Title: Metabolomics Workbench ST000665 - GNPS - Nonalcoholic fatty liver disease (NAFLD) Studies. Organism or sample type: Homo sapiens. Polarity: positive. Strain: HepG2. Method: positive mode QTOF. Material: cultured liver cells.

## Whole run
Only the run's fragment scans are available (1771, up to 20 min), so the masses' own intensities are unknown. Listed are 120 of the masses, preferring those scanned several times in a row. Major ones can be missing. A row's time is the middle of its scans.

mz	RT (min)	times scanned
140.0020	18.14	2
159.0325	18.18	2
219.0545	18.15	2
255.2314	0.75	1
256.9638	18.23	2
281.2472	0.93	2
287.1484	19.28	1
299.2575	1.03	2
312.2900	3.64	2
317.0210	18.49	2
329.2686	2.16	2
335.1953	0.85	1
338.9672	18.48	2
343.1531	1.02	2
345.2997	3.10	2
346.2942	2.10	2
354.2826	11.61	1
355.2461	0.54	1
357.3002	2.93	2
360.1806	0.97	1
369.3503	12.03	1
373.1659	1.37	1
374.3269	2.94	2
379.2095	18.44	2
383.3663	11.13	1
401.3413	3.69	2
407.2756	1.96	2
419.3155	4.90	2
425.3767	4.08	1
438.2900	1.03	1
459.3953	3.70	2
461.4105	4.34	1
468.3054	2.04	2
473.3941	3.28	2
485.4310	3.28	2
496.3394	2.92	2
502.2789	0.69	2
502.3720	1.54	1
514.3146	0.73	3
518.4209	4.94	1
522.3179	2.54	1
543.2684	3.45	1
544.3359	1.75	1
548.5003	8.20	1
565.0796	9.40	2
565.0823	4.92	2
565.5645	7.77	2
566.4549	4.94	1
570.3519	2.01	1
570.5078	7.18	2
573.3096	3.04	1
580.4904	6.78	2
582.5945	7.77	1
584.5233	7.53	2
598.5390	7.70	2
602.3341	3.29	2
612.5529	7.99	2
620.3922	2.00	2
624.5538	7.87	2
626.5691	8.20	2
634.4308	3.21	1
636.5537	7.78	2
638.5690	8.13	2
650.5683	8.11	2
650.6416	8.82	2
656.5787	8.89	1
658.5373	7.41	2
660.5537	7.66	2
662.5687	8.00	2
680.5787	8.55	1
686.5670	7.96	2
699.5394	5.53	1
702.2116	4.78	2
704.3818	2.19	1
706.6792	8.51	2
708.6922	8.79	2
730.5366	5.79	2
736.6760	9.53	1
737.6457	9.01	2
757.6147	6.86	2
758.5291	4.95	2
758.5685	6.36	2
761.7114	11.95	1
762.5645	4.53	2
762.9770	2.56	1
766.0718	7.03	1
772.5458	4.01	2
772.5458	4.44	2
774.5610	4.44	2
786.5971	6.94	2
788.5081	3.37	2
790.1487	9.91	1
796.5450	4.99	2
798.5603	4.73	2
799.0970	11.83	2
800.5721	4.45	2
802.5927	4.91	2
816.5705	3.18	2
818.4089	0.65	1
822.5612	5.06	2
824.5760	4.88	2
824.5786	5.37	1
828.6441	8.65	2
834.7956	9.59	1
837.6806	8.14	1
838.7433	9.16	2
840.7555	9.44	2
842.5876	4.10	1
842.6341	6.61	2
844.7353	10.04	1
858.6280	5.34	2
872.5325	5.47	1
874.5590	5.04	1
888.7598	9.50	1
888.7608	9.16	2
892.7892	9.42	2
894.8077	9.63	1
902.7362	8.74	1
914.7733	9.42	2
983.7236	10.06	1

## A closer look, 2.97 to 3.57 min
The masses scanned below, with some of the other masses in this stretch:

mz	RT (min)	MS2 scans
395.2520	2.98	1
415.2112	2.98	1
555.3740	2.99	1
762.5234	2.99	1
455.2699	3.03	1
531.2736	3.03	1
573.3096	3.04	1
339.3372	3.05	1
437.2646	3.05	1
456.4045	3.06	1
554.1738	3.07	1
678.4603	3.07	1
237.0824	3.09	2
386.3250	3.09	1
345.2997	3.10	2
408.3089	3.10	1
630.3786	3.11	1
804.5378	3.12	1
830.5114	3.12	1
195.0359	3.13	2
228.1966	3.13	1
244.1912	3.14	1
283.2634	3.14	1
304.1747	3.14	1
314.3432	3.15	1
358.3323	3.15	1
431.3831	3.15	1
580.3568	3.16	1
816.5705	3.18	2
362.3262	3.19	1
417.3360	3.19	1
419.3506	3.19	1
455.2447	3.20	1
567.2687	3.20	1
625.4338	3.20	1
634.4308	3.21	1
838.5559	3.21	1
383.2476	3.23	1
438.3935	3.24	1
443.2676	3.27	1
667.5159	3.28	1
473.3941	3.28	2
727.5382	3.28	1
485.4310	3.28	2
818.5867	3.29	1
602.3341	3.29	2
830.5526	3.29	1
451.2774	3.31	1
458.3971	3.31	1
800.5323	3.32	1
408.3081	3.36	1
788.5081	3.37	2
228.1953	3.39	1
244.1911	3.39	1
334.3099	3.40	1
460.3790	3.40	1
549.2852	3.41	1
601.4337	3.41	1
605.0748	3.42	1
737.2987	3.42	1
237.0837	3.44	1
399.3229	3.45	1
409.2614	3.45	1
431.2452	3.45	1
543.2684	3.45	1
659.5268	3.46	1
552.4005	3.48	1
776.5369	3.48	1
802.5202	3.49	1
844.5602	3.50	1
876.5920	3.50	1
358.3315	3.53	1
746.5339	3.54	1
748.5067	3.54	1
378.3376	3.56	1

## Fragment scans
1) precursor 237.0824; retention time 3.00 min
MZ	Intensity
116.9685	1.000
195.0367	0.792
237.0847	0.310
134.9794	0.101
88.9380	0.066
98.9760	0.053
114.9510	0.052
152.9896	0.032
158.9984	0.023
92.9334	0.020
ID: Reads as inorganic or metal-containing ion.

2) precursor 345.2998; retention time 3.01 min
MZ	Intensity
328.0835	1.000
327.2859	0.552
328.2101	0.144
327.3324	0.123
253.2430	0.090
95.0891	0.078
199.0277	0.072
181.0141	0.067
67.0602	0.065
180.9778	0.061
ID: Best ion formula, uncertain: C20H41O4+. This scan alone may not settle the call.

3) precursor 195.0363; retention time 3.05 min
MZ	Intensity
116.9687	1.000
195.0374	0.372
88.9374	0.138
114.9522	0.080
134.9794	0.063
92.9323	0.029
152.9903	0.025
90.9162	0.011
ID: Reads as inorganic or metal-containing ion.

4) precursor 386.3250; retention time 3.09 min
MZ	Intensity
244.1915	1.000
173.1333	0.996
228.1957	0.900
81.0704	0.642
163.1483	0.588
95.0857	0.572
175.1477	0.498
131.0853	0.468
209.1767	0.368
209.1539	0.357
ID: Ranked ion formulas (unconfirmed): C22H44NO4+, score 0.82. The first would be C22H43NO4 as [M+H]+. If C22H44NO4+: fragment formulas: 244.1915 C13H26NO3+, 228.1957 C13H26NO2+, 209.1539 C13H21O2+, 175.1477 C13H19+, 173.1333 C13H17+, 163.1483 C12H19+, 131.0853 C10H11+, 95.0857 C7H11+, 81.0704 C6H9+.

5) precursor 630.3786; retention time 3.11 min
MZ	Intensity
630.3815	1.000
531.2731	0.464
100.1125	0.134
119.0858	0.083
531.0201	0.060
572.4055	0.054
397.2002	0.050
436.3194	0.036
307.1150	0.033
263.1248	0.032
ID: By mass alone: 119.0858 C9H11+, 100.1125 C6H14N+.

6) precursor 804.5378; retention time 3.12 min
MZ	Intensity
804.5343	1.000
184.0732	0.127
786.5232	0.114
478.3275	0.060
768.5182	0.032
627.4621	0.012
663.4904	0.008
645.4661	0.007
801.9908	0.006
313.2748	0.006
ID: Likely formula C42H78NO11P ([M+H]+, ion C42H79NO11P+). Likely class: Glycerophospholipids.
Chance of each structure for C42H78NO11P [M+H]+:
CCCCCCCCCCCCCCCC(=O)OC(COC(=O)CC=CCC1C(O)CC(O)C1C=CC(O)CCCCC)COP(=O)([O-])OCC[N+](C)(C)C 0.07
CCCCCCCCCCCCCCCC(=O)OCC(COP(=O)([O-])OCC[N+](C)(C)C)OC(=O)CC=CCC1C(O)CC(O)C1C=CC(O)CCCCC 0.04
none of these 0.89
Peak assignments:
m/z 184.0732 C5H15NO4P+
m/z 313.2748 C19H37O3+
m/z 478.3275 C24H49NO6P+
m/z 768.5182 C42H75NO9P+ loss of 2 H2O
m/z 786.5232 C42H77NO10P+ loss of H2O
m/z 804.5343 C42H79NO11P+ (precursor)

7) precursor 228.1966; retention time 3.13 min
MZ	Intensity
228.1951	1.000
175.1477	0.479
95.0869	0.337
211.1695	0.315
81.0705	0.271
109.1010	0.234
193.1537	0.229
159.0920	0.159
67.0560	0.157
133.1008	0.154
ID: Ion formula C13H26NO2+; adduct and structure open. Likely class: Fatty Acyls.
Peak assignments:
m/z 81.0705 C6H9+
m/z 95.0869 C7H11+
m/z 109.1010 C8H13+
m/z 133.1008 C10H13+
m/z 175.1477 C13H19+ loss of 2 H2O + NH3
m/z 211.1695 C13H23O2+ loss of NH3
m/z 228.1951 C13H26NO2+ (precursor)

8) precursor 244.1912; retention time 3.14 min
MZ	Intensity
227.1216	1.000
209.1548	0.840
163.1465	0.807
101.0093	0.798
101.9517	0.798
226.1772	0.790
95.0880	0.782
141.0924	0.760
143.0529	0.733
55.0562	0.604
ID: Precursor loses H2O + NH3 to 209.1548. By mass alone: 141.0924 C8H13O2+.

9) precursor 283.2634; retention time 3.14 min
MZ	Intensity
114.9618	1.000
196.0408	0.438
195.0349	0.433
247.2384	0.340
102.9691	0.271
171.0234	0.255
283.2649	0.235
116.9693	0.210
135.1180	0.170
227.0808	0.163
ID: Ion formula C18H35O2+; adduct and structure open. Some main peaks are unassigned, so the spectrum may be mixed.

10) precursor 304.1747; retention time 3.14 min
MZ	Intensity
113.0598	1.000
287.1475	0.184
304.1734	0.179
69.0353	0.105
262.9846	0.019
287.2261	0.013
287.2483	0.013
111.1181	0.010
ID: [M+NH4]+ of C14H22O6; a weak lead is C=C(C)C(=O)OCCOCCOCCOC(=O)C(=C)C or something close to it. Likely class: Carboxylic acids and derivatives.
Chance of each structure for C14H22O6 [M+NH4]+:
C=C(C)C(=O)OCCOCCOCCOC(=O)C(=C)C 0.47
none of these 0.53
Peak assignments:
m/z 113.0598 C6H9O2+
m/z 287.1475 C14H23O6+ loss of NH3
m/z 304.1734 C14H26NO6+ (precursor)

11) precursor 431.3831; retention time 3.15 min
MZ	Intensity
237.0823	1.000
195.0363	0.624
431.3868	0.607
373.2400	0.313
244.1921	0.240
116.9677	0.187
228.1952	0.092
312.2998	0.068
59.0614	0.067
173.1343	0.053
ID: Best ion formula, uncertain: C29H51O2+. The call may need more than this one scan. Some main peaks are unassigned, so the spectrum may be mixed.

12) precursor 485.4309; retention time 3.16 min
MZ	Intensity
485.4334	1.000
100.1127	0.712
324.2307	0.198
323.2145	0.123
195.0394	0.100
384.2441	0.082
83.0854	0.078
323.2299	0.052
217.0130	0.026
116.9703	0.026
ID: By mass alone: 100.1127 C6H14N+, 83.0854 C6H11+. Ranked ion formulas (unconfirmed): C28H57N2O4+, score 0.21.

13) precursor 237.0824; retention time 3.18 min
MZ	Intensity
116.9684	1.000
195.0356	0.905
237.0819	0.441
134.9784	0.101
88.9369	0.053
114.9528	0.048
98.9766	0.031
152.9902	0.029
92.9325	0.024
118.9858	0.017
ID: Reads as inorganic or metal-containing ion.

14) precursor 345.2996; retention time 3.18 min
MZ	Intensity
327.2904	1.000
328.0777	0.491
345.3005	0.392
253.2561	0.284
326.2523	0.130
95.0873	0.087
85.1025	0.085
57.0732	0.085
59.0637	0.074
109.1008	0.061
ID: Tentatively the lipid MG 17:0 (C20H40O4, [M+H]+). This scan alone may not settle the call.
Peak assignments:
m/z 85.1025 C6H13+
m/z 109.1008 C8H13+
m/z 327.2904 C20H39O3+ loss of H2O
m/z 345.3005 C20H41O4+ (precursor)

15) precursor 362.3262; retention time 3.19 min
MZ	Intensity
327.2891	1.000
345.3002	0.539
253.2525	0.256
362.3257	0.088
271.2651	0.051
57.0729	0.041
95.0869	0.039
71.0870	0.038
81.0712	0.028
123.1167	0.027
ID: Likely the lipid MG 17:0 (C20H40O4, [M+NH4]+).
Peak assignments:
m/z 253.2525 C17H33O+
m/z 271.2651 C17H35O2+ loss of C3H9NO2
m/z 327.2891 C20H39O3+ loss of H2O + NH3
m/z 345.3002 C20H41O4+ loss of NH3
m/z 362.3257 C20H44NO4+ (precursor)

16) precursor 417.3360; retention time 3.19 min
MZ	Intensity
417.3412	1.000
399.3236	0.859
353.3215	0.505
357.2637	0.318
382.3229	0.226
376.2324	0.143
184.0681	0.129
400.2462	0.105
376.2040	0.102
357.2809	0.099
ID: Likely formula C27H44O3 ([M+H]+, ion C27H45O3+).
Peak assignments:
m/z 353.3215 C26H41+ loss of CH2O2 + H2O
m/z 357.2809 C24H37O2+ loss of C3H8O
m/z 399.3236 C27H43O2+ loss of H2O
m/z 417.3412 C27H45O3+ (precursor)

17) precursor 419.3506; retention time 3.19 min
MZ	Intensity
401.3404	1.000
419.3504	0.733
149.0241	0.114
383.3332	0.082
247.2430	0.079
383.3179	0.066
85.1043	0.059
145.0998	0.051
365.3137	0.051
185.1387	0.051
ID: Likely formula C27H46O3 ([M+H]+, ion C27H47O3+).
Chance of each structure for C27H46O3 [M+H]+:
CC(C)CCCC(C)C1CCC2C3(O)C=CC4(O)CC(O)CCC4(C)C3CCC12C 0.05
CC(C)CCCC(C)C1CCC2C3CCC4(O)C(O)C(=O)CCC4(C)C3CCC12C 0.04
CC(C)CCCC(C)C1CCC2C3C(C)CC(=O)C(C)(CCC(=O)O)C3CCC12C 0.04
cholestan-6-oxo-3,5-diol (LMST01010126), CC(C)CCCC(C)C1CCC2C3CC(=O)C4(O)CC(O)CCC4(C)C3CCC12C 0.03
none of these 0.84
Peak assignments:
m/z 247.2430 C18H31+
m/z 383.3332 C27H43O+ loss of 2 H2O
m/z 401.3404 C27H45O2+ loss of H2O
m/z 419.3504 C27H47O3+ (precursor)

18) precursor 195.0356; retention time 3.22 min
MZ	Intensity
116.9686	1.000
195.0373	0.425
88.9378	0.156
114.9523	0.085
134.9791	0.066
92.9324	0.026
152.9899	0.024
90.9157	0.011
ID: Reads as inorganic or metal-containing ion.

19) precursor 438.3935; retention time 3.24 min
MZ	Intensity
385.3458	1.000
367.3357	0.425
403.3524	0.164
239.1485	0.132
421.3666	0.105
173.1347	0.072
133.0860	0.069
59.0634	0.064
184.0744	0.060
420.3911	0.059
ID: Likely formula C27H48O3 ([M+NH4]+, ion C27H52NO3+). Likely class: Steroids and steroid derivatives.
Chance of each structure for C27H48O3 [M+NH4]+:
Cholestane-3,5,6-triol, CC(C)CCCC(C)C1CCC2C3CC(O)C4(O)CC(O)CCC4(C)C3CCC12C 0.37
5beta-cholestane-3alpha,7alpha,12alpha-triol, CC(C)CCCC(C)C1CCC2C3C(O)CC4CC(O)CCC4(C)C3CC(O)C12C 0.21
CC(C)CCCC(C)C1CCC2C1(C)CCC1C3(C)CCC(O)CC3C(O)CC21O 0.07
CC(C)CCCC(C)C1CCC2C3C(O)CC4(O)CC(O)CCC4(C)C3CCC12C 0.05
CC(C)CCCC(C)C1CCC2C3C(O)C(O)C4CC(O)CCC4(C)C3CCC12C 0.04
none of these 0.26
Peak assignments:
m/z 367.3357 C27H43+
m/z 385.3458 C27H45O+ loss of 2 H2O + NH3
m/z 421.3666 C27H49O3+ loss of NH3

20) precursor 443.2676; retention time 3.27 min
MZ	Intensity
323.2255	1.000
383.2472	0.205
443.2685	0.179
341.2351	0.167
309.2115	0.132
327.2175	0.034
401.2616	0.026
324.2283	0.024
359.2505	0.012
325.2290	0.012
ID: Precursor loses C2H4O2 to 383.2472. Ranked ion formulas (unconfirmed): C29H35N2O2+, score 0.43.

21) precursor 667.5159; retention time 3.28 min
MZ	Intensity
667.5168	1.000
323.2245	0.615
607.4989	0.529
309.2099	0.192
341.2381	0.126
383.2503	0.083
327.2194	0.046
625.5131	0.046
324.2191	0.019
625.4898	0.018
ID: Precursor loses C2H4O2 to 607.4989. Ranked ion formulas (unconfirmed): C45H67N2O2+, score 0.65. The first would be C45H66N2O2 as [M+H]+. If C45H67N2O2+: fragment formulas: 625.5131 C43H65N2O+, 607.4989 C43H63N2+, 383.2503 C27H31N2+.

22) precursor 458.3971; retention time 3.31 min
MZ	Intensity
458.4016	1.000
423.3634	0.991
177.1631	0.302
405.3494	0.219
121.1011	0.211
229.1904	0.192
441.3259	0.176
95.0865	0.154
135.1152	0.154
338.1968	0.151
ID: Best ion formula, uncertain: C30H52NO2+. This scan alone may not settle the call.
Peak assignments:
m/z 95.0865 C7H11+
m/z 121.1011 C9H13+
m/z 177.1631 C13H21+
m/z 405.3494 C30H45+ loss of 2 H2O + NH3
m/z 423.3634 C30H47O+ loss of H2O + NH3
m/z 458.4016 C30H52NO2+ (precursor)

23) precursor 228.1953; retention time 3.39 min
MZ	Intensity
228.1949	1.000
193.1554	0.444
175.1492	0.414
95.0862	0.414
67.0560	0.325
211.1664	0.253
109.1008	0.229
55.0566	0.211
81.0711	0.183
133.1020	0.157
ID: Ion formula C13H26NO2+; adduct and structure open.

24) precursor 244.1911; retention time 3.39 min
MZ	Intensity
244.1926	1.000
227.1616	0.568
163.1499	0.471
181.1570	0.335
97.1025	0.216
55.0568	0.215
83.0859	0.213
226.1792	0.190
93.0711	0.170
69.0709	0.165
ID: Ion formula C13H26NO3+; adduct and structure open. This ion alone may not settle the call.

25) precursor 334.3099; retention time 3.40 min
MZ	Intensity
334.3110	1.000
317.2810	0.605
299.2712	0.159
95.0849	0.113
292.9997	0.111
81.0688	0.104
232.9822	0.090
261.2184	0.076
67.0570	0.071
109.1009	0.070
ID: Ion formula C22H40NO+; adduct and structure open. This scan alone may not settle the call.

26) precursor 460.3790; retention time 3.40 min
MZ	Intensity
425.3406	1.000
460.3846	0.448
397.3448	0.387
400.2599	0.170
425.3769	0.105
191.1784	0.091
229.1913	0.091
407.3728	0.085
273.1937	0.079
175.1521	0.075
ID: Best ion formula, uncertain: C29H50NO3+. This scan alone may not settle the call.
Peak assignments:
m/z 191.1784 C14H23+
m/z 397.3448 C28H45O+ loss of CH5NO2
m/z 425.3406 C29H45O2+ loss of H2O + NH3
m/z 460.3846 C29H50NO3+ (precursor)

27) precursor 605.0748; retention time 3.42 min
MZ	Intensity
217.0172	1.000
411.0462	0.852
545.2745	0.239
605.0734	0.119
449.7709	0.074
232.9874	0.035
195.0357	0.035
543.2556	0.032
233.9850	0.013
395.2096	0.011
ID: Ranked ion formulas (unconfirmed): C18H27N2O17P2+, score 0.09.

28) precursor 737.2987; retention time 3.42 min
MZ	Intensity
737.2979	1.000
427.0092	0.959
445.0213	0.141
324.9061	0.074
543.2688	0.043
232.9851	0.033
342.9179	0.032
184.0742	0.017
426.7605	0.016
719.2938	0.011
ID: Ranked ion formulas (unconfirmed): C29H54O19P+, score 0.08.

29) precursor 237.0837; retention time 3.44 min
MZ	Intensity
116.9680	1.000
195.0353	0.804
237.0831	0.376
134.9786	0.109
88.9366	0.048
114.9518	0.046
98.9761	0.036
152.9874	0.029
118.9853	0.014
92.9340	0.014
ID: Reads as inorganic or metal-containing ion.

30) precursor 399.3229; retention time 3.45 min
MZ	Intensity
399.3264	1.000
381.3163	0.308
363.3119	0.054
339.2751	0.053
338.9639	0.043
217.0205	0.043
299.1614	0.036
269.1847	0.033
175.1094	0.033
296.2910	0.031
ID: Best ion formula, uncertain: C27H43O2+.

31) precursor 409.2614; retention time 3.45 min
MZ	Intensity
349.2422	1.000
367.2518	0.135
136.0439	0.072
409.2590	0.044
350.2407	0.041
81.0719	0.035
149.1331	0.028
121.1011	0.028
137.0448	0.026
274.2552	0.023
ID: Precursor loses C2H2O to 367.2518, C2H4O2 to 349.2422.

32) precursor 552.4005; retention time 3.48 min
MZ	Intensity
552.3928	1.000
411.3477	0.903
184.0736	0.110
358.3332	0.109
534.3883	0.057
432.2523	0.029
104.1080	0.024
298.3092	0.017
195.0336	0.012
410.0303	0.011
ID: Ranked ion formulas (unconfirmed): C28H59NO7P+, score 0.88. The first would be C28H58NO7P as [M+H]+. If C28H59NO7P+: assigned product ions: 534.3883 C28H57NO6P+, 411.3477 C25H47O4+, 358.3332 C21H44NO3+, 184.0736 C5H15NO4P+.

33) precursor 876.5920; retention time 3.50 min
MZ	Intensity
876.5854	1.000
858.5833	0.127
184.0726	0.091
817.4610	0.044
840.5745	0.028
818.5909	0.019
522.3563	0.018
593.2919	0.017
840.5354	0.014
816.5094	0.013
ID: Precursor loses H2O to 858.5833, 2 H2O to 840.5745.

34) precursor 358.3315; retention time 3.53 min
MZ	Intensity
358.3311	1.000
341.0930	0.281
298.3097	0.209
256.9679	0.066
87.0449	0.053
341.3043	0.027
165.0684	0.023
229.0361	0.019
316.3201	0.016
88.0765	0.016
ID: By mass alone: 88.0765 C4H10NO+, 87.0449 C4H7O2+.

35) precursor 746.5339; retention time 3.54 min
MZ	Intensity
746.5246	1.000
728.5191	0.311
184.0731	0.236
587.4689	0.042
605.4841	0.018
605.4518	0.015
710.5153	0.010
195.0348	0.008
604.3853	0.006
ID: Ranked ion formulas (unconfirmed): C40H77NO9P+, score 0.14.

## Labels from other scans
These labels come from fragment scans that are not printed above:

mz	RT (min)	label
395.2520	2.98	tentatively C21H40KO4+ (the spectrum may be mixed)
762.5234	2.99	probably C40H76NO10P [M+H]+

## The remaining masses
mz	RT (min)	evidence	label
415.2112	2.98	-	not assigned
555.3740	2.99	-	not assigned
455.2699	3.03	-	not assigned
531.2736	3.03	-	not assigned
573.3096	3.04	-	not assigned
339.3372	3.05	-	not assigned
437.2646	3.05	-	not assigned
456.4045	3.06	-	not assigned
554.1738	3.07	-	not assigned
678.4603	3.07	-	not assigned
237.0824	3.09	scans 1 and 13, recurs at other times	probably an inorganic or metal-containing ion (perhaps background, or a peak's tail)
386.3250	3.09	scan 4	not assigned
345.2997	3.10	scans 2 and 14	tentatively MG 17:0, C20H40O4 [M+H]+
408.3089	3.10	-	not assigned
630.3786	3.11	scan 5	not assigned
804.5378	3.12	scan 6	probably C42H78NO11P [M+H]+
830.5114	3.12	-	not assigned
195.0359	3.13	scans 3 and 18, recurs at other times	probably an inorganic or metal-containing ion (perhaps background, or a peak's tail)
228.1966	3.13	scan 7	C13H26NO2+
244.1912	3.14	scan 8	not assigned
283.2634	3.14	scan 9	probably C18H35O2+ (the spectrum may be mixed)
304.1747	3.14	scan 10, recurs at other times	tentatively C=C(C)C(=O)OCCOCCOCCOC(=O)C(=C)C or an isomer, C14H22O6 [M+NH4]+, usually a lab contaminant (perhaps background, or a peak's tail)
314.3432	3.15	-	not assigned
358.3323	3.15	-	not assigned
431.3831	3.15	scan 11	tentatively C29H51O2+ (the spectrum may be mixed)
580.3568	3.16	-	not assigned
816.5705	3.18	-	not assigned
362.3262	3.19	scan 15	likely MG 17:0, C20H40O4 [M+NH4]+
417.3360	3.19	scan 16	probably C27H44O3 [M+H]+
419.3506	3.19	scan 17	probably C27H46O3 [M+H]+
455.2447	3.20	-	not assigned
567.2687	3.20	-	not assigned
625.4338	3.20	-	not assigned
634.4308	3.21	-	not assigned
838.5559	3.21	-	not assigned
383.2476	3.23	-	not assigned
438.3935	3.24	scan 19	probably C27H48O3 [M+NH4]+
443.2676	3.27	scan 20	not assigned
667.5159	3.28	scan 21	not assigned
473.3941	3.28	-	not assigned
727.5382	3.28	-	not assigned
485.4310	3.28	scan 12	not assigned
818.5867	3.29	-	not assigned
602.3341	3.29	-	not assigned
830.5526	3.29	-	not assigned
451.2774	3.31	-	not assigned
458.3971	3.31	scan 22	tentatively C30H52NO2+
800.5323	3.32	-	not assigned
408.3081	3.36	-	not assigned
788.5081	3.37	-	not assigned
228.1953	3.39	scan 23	probably C13H26NO2+
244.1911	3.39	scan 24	probably C13H26NO3+
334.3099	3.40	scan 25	probably C22H40NO+
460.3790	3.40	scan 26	tentatively C29H50NO3+
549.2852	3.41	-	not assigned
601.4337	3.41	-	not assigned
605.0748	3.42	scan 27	not assigned
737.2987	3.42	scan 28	not assigned
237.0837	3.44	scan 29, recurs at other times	probably an inorganic or metal-containing ion (perhaps background, or a peak's tail)
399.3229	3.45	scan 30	tentatively C27H43O2+
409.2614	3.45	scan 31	not assigned
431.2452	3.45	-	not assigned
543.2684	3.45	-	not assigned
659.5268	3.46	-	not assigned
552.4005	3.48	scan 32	not assigned
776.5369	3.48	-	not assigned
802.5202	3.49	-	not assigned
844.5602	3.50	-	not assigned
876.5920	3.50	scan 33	not assigned
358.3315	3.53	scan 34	not assigned
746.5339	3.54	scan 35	not assigned
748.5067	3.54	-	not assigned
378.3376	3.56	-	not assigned